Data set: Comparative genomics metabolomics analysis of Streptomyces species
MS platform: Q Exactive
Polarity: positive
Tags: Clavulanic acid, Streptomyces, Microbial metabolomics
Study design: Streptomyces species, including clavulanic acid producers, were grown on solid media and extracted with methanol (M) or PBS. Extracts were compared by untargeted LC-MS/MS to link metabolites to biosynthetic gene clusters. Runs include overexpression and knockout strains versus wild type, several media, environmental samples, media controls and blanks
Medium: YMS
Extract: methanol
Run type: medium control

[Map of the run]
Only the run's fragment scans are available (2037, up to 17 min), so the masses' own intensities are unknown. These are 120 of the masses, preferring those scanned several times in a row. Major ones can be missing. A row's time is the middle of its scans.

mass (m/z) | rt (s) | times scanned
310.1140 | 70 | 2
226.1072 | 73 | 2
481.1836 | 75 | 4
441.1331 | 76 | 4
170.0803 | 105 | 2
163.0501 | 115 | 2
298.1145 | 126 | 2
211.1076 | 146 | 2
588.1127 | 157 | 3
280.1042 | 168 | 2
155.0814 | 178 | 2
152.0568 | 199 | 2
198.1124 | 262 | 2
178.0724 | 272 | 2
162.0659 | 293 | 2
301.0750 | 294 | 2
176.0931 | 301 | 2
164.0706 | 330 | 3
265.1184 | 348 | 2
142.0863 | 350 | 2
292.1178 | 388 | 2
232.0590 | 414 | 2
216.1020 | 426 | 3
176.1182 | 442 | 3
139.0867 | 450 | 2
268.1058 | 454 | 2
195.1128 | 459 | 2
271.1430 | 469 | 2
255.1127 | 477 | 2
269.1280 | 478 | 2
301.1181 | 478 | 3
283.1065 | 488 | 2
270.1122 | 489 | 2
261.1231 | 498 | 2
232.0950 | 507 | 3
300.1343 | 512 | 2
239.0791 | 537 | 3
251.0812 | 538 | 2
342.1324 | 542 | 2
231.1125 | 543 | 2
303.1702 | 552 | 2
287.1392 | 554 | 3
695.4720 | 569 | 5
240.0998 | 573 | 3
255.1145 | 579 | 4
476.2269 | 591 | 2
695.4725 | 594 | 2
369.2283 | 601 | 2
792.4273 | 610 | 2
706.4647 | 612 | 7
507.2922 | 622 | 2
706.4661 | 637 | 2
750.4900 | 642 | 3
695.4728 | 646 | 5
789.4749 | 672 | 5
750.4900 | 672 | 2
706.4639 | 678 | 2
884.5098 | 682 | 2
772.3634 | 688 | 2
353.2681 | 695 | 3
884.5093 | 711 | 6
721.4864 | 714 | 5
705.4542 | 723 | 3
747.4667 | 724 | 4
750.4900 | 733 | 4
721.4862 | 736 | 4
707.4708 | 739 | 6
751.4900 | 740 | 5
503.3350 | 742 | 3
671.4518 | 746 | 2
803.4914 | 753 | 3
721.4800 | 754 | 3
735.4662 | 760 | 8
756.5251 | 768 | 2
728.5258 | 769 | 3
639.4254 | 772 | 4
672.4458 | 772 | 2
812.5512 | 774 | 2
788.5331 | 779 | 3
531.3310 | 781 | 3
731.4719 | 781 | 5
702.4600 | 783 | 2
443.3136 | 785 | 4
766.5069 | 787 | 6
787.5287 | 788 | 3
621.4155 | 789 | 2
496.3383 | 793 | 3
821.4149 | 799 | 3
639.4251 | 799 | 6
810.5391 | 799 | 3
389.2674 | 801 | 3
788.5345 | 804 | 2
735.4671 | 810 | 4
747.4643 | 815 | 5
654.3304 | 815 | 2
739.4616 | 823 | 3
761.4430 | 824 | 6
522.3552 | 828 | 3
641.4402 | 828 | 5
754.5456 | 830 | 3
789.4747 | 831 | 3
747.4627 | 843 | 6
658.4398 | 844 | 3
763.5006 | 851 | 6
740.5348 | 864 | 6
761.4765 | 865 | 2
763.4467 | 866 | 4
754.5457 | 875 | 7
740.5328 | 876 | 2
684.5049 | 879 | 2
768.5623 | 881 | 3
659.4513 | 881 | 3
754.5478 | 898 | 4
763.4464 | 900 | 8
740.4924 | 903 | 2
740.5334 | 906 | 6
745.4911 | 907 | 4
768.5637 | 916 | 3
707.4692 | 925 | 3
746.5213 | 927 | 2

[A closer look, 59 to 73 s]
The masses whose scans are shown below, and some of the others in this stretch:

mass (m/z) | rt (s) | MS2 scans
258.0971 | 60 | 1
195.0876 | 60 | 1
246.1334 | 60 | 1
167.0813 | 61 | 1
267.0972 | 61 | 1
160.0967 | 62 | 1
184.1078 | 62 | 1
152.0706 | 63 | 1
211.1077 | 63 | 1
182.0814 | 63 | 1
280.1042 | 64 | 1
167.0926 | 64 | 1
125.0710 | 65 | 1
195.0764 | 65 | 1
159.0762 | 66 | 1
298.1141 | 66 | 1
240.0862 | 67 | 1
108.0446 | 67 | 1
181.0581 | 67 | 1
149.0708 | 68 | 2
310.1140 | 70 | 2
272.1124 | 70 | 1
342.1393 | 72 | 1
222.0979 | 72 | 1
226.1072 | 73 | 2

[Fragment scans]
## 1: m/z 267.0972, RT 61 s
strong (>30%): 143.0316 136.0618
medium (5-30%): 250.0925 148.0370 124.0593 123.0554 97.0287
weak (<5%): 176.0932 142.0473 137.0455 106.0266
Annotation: Composition C12H15N2O5+; not identified further. This ion alone may not settle the call.

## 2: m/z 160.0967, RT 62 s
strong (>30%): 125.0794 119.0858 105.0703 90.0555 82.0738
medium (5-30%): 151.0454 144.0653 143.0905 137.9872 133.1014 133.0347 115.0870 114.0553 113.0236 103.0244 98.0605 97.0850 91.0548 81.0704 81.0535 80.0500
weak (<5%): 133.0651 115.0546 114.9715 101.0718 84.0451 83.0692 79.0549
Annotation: Ion C7H14NO3+, likely [M+H]+ of C7H13NO3; structure open. Much of the strong signal is not assigned to this ion.

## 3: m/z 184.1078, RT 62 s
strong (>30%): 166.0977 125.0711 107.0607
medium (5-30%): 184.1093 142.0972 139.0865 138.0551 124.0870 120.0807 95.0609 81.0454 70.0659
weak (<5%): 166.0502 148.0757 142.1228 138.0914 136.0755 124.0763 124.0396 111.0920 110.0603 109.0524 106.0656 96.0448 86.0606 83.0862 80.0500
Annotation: Ion C8H14N3O2+, likely [M+H]+ of C8H13N3O2; structure open. Estimated probability 0.95.
Annotated peaks: 184.1093: C8H14N3O2+ precursor | 166.0977: C8H12N3O+ (loss of H2O) | 142.0972: C6H12N3O+ (loss of C2H2O) | 139.0865: C7H11N2O+ (loss of CH3NO) | 138.0551: C7H8NO2+ (loss of CH6N2) | 125.0711: C6H9N2O+ (loss of C2H5NO) | 124.0870: C6H10N3+ (loss of C2H4O2) | 124.0396: C6H6NO2+ (loss of C2H8N2) | 111.0920: C6H11N2+ (loss of C2H3NO2) | 107.0607: C6H7N2+ (loss of C2H7NO2) | 95.0609: C5H7N2+ (loss of C3H7NO2) | 81.0454: C4H5N2+ | 70.0659: C4H8N+
Candidates for C8H13N3O2 [M+H]+, with the chance of each: N-[(2S)-1-hydroxy-3-(1H-imidazol-5-yl)propan-2-yl]acetamide, CC(=O)NC(CO)Cc1c[nH]cn1 (in silico): 0.21 | other: 0.79

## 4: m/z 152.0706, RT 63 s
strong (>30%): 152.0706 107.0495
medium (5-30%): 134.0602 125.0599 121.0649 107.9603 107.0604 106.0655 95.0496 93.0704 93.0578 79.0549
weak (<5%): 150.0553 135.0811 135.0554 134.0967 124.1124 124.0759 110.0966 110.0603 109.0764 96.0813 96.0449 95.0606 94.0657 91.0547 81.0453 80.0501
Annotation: Ion C8H10NO2+, likely [M+H]+ of C8H9NO2; structure open. Estimated probability 0.84.
Annotated peaks: 152.0706: C8H10NO2+ precursor | 134.0602: C8H8NO+ (loss of H2O) | 125.0599: C7H9O2+ (loss of HCN) | 124.0759: C7H10NO+ (loss of CO) | 110.0603: C6H8NO+ (loss of C2H2O) | 107.0495: C7H7O+ (loss of CH3NO) | 106.0655: C7H8N+ (loss of CH2O2) | 96.0813: C6H10N+ (loss of C2O2) | 96.0449: C5H6NO+ (loss of C3H4O) | 95.0496: C6H7O+ (loss of C2H3NO) | 94.0657: C6H8N+ (loss of C2H2O2) | 93.0704: C7H9+ (loss of CHNO2) | 93.0578: C6H7N+• | 91.0547: C7H7+ (loss of CH3NO2) | 79.0549: C6H7+ (loss of C2H3NO2)

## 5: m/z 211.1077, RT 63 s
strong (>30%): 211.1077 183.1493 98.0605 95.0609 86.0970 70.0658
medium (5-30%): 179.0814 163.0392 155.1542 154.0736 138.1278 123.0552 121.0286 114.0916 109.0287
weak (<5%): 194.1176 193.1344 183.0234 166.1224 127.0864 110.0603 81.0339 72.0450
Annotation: Ion C10H15N2O3+, likely [M+H]+ of C10H14N2O3; structure open. Estimated probability 0.93.
Annotated peaks: 211.1077: C10H15N2O3+ precursor | 179.0814: C9H11N2O2+ (loss of CH4O) | 127.0864: C6H11N2O+ (loss of C4H4O2) | 123.0552: C6H7N2O+ (loss of C4H8O2) | 121.0286: C7H5O2+ (loss of C3H10N2O) | 114.0916: C6H12NO+ (loss of C4H3NO2) | 109.0287: C6H5O2+ | 98.0605: C5H8NO+ | 95.0609: C5H7N2+ | 86.0970: C5H12N+ | 70.0658: C4H8N+
Candidates for C10H14N2O3 [M+H]+, with the chance of each: Cyclic-Pro-hyp, O=C1C2CC(O)CN2C(=O)C2CCCN12: 0.18 | other: 0.82

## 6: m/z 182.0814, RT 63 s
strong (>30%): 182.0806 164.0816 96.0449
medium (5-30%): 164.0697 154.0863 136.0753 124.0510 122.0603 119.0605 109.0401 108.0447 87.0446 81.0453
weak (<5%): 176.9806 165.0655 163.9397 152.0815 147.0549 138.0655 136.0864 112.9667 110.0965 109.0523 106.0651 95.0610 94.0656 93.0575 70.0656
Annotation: Ion C9H12NO3+, likely [M+H]+ of C9H11NO3; structure open. Estimated probability 0.83.
Annotated peaks: 182.0806: C9H12NO3+ precursor | 154.0863: C8H12NO2+ (loss of CO) | 136.0753: C8H10NO+ (loss of CH2O2) | 122.0603: C7H8NO+ (loss of C2H4O2) | 108.0447: C6H6NO+ (loss of C3H6O2) | 106.0651: C7H8N+ (loss of C2H4O3) | 96.0449: C5H6NO+ (loss of C4H6O2) | 94.0656: C6H8N+ (loss of C3H4O3) | 87.0446: C4H7O2+ (loss of C5H5NO)

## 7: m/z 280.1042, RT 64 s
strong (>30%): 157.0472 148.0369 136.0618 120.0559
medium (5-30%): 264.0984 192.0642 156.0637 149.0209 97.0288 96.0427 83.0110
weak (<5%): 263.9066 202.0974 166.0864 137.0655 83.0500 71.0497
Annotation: Composition C11H14N5O4+; not identified further. This ion alone may not settle the call.

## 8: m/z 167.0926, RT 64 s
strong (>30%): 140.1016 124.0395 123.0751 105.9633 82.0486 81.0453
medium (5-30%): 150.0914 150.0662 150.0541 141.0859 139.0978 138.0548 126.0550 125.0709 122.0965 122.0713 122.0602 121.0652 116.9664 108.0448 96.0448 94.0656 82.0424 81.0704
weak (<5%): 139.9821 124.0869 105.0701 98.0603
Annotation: Tentative composition C7H11N4O+. May be an in-source fragment. Much of the strong signal is not assigned to this ion.

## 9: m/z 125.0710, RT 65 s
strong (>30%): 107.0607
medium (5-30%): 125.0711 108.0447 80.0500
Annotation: Composition C6H9N2O+; not identified further. May be an in-source fragment. Estimated probability 1.00.
Annotated peaks: 125.0711: C6H9N2O+ precursor | 108.0447: C6H6NO+ (loss of NH3) | 107.0607: C6H7N2+ (loss of H2O) | 80.0500: C5H6N+ (loss of CH3NO)

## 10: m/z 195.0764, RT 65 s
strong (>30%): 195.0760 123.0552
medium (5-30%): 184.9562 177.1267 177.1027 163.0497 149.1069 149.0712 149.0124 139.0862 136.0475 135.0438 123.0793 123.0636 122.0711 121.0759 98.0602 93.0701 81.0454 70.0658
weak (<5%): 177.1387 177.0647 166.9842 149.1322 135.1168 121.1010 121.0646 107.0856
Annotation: Ion C9H11N2O3+, likely [M+H]+ of C9H10N2O3; structure open.

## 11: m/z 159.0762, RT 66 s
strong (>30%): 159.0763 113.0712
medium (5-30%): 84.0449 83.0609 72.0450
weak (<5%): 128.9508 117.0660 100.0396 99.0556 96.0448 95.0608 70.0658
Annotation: Putatively 5-hydroxyectoine (C6H10N2O3, [M+H]+): CC1=NC(C(=O)O)C(O)CN1.
Annotated peaks: 159.0763: C6H11N2O3+ precursor | 117.0660: C4H9N2O2+ (loss of C2H2O) | 113.0712: C5H9N2O+ (loss of CH2O2) | 100.0396: C4H6NO2+ (loss of C2H5NO) | 99.0556: C4H7N2O+ (loss of C2H4O2) | 96.0448: C5H6NO+ (loss of CH5NO2) | 95.0608: C5H7N2+ (loss of CH2O2 + H2O) | 84.0449: C4H6NO+ (loss of C2H5NO2) | 83.0609: C4H7N2+ (loss of C2H4O3) | 72.0450: C3H6NO+ (loss of C3H5NO2)

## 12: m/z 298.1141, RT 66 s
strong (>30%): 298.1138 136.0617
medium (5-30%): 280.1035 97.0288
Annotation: Composition C11H16N5O5+; not identified further. Estimated probability 0.97.
Annotated peaks: 298.1138: C11H16N5O5+ precursor | 280.1035: C11H14N5O4+ (loss of H2O) | 136.0617: C5H6N5+ | 97.0288: C5H5O2+

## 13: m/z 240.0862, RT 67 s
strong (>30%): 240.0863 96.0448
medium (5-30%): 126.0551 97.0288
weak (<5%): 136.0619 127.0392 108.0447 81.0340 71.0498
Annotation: Ion C11H14NO5+, likely [M+H]+ of C11H13NO5; structure open. Estimated probability 0.72.
Annotated peaks: 240.0863: C11H14NO5+ precursor | 126.0551: C6H8NO2+ | 108.0447: C6H6NO+ | 97.0288: C5H5O2+ | 96.0448: C5H6NO+

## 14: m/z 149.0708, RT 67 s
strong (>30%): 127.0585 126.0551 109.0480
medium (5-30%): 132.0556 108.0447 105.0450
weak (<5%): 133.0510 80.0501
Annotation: Composition C8H9N2O+; not identified further. This ion alone may not settle the call. Much of the strong signal is not assigned to this ion.

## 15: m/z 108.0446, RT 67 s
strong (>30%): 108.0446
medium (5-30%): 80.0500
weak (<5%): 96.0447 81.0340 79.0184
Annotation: Composition C6H6NO+; not identified further. Estimated probability 0.98.
Annotated peaks: 108.0446: C6H6NO+ precursor | 81.0340: C5H5O+ (loss of HCN) | 80.0500: C5H6N+ (loss of CO)

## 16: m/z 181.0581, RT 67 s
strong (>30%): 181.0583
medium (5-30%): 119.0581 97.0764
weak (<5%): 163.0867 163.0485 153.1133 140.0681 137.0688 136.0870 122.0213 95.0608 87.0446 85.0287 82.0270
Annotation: Appears at about the same time as scan 11, and the two masses fit one molecule, C6H10N2O3, as [M+H]+ there and [M+Na]+ here. Likely 5-hydroxyectoine, CC1=NC(C(=O)O)C(O)CN1 (C6H10N2O3, [M+Na]+). Estimated probability 0.86. Class: Carboxylic acids and derivatives. This ion alone may not settle the call.
Annotated peaks: 181.0583: C6H10N2NaO3+ precursor | 163.0485: C6H8N2NaO2+ (loss of H2O) | 137.0688: C5H10N2NaO+ (loss of CO2) | 122.0213: C4H5NNaO2+ (loss of C2H5NO) | 119.0581: C5H8N2Na+ (loss of CH2O3) | 97.0764: C5H9N2+ (loss of CHNaO3) | 95.0608: C5H7N2+ (loss of CH3NaO3) | 85.0287: C4H5O2+ (loss of C2H5N2NaO)

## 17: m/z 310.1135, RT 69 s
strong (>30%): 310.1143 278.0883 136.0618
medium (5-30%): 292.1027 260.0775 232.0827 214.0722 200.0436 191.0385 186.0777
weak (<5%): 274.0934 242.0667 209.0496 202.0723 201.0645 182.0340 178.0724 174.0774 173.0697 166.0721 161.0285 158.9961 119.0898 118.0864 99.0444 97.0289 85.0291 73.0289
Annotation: Tentative composition C12H16N5O5+. Estimated probability 0.65.
Annotated peaks: 310.1143: C12H16N5O5+ precursor | 278.0883: C11H12N5O4+ (loss of CH4O) | 274.0934: C12H12N5O3+ (loss of 2 H2O) | 260.0775: C11H10N5O3+ | 242.0667: C11H8N5O2+ | 232.0827: C10H10N5O2+ (loss of C2H6O3) | 200.0436: C7H8N2O5+• | 186.0777: C9H8N5+ | 178.0724: C7H8N5O+ | 136.0618: C5H6N5+ | 118.0864: C5H12NO2+ | 97.0289: C5H5O2+ | 85.0291: C4H5O2+ | 73.0289: C3H5O2+

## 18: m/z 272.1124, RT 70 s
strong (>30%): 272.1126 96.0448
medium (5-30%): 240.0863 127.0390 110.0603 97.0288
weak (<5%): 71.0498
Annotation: Composition C12H18NO6+; not identified further. Estimated probability 0.99. Class: Organooxygen compounds.
Annotated peaks: 272.1126: C12H18NO6+ precursor | 240.0863: C11H14NO5+ (loss of CH4O) | 127.0390: C6H7O3+ | 110.0603: C6H8NO+ | 97.0288: C5H5O2+ | 96.0448: C5H6NO+

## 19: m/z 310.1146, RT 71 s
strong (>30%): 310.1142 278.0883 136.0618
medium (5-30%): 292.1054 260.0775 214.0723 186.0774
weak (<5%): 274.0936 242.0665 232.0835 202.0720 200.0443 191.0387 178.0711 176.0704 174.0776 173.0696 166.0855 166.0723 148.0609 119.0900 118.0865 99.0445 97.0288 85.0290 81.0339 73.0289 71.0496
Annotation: Tentative composition C12H16N5O5+. Estimated probability 0.65.
Annotated peaks: 310.1142: C12H16N5O5+ precursor | 292.1054: C12H14N5O4+ (loss of H2O) | 278.0883: C11H12N5O4+ (loss of CH4O) | 274.0936: C12H12N5O3+ (loss of 2 H2O) | 260.0775: C11H10N5O3+ | 232.0835: C10H10N5O2+ (loss of C2H6O3) | 136.0618: C5H6N5+ | 118.0865: C5H12NO2+ | 97.0288: C5H5O2+ | 85.0290: C4H5O2+

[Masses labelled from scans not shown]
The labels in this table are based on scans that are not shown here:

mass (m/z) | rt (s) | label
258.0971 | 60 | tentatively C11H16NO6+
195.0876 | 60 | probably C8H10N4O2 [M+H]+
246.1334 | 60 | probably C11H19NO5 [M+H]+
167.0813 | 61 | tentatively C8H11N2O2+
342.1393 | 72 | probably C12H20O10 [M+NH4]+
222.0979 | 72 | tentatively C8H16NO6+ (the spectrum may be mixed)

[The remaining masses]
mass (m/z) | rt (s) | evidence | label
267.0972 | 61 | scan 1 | probably C12H15N2O5+
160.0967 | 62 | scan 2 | probably C7H13NO3 [M+H]+ (the spectrum may be mixed)
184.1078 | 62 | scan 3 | probably C8H13N3O2 [M+H]+
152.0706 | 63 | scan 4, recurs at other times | probably C8H9NO2 [M+H]+ (perhaps background, or a peak's tail)
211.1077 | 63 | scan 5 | probably C10H14N2O3 [M+H]+
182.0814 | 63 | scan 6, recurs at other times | probably C9H11NO3 [M+H]+ (perhaps background, or a peak's tail)
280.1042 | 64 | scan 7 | probably C11H14N5O4+
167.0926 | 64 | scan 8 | tentatively C7H11N4O+ (the spectrum may be mixed)
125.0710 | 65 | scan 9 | C6H9N2O+
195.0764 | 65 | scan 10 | probably C9H10N2O3 [M+H]+
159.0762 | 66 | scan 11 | putatively 5-hydroxyectoine, C6H10N2O3 [M+H]+
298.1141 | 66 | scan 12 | C11H16N5O5+
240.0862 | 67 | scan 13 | probably C11H13NO5 [M+H]+
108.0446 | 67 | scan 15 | C6H6NO+
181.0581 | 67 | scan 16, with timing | probably [M+Na]+ of the molecule that gives 159.0762 (putatively 5-hydroxyectoine)
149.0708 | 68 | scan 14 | probably C8H9N2O+ (the spectrum may be mixed)
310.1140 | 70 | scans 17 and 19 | tentatively C12H16N5O5+
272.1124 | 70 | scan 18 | C12H18NO6+
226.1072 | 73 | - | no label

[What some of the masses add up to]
- At 66 s, 2 masses probably come from one molecule, putatively 5-hydroxyectoine (C6H10N2O3): 159.0762 [M+H]+ and 181.0581 [M+Na]+.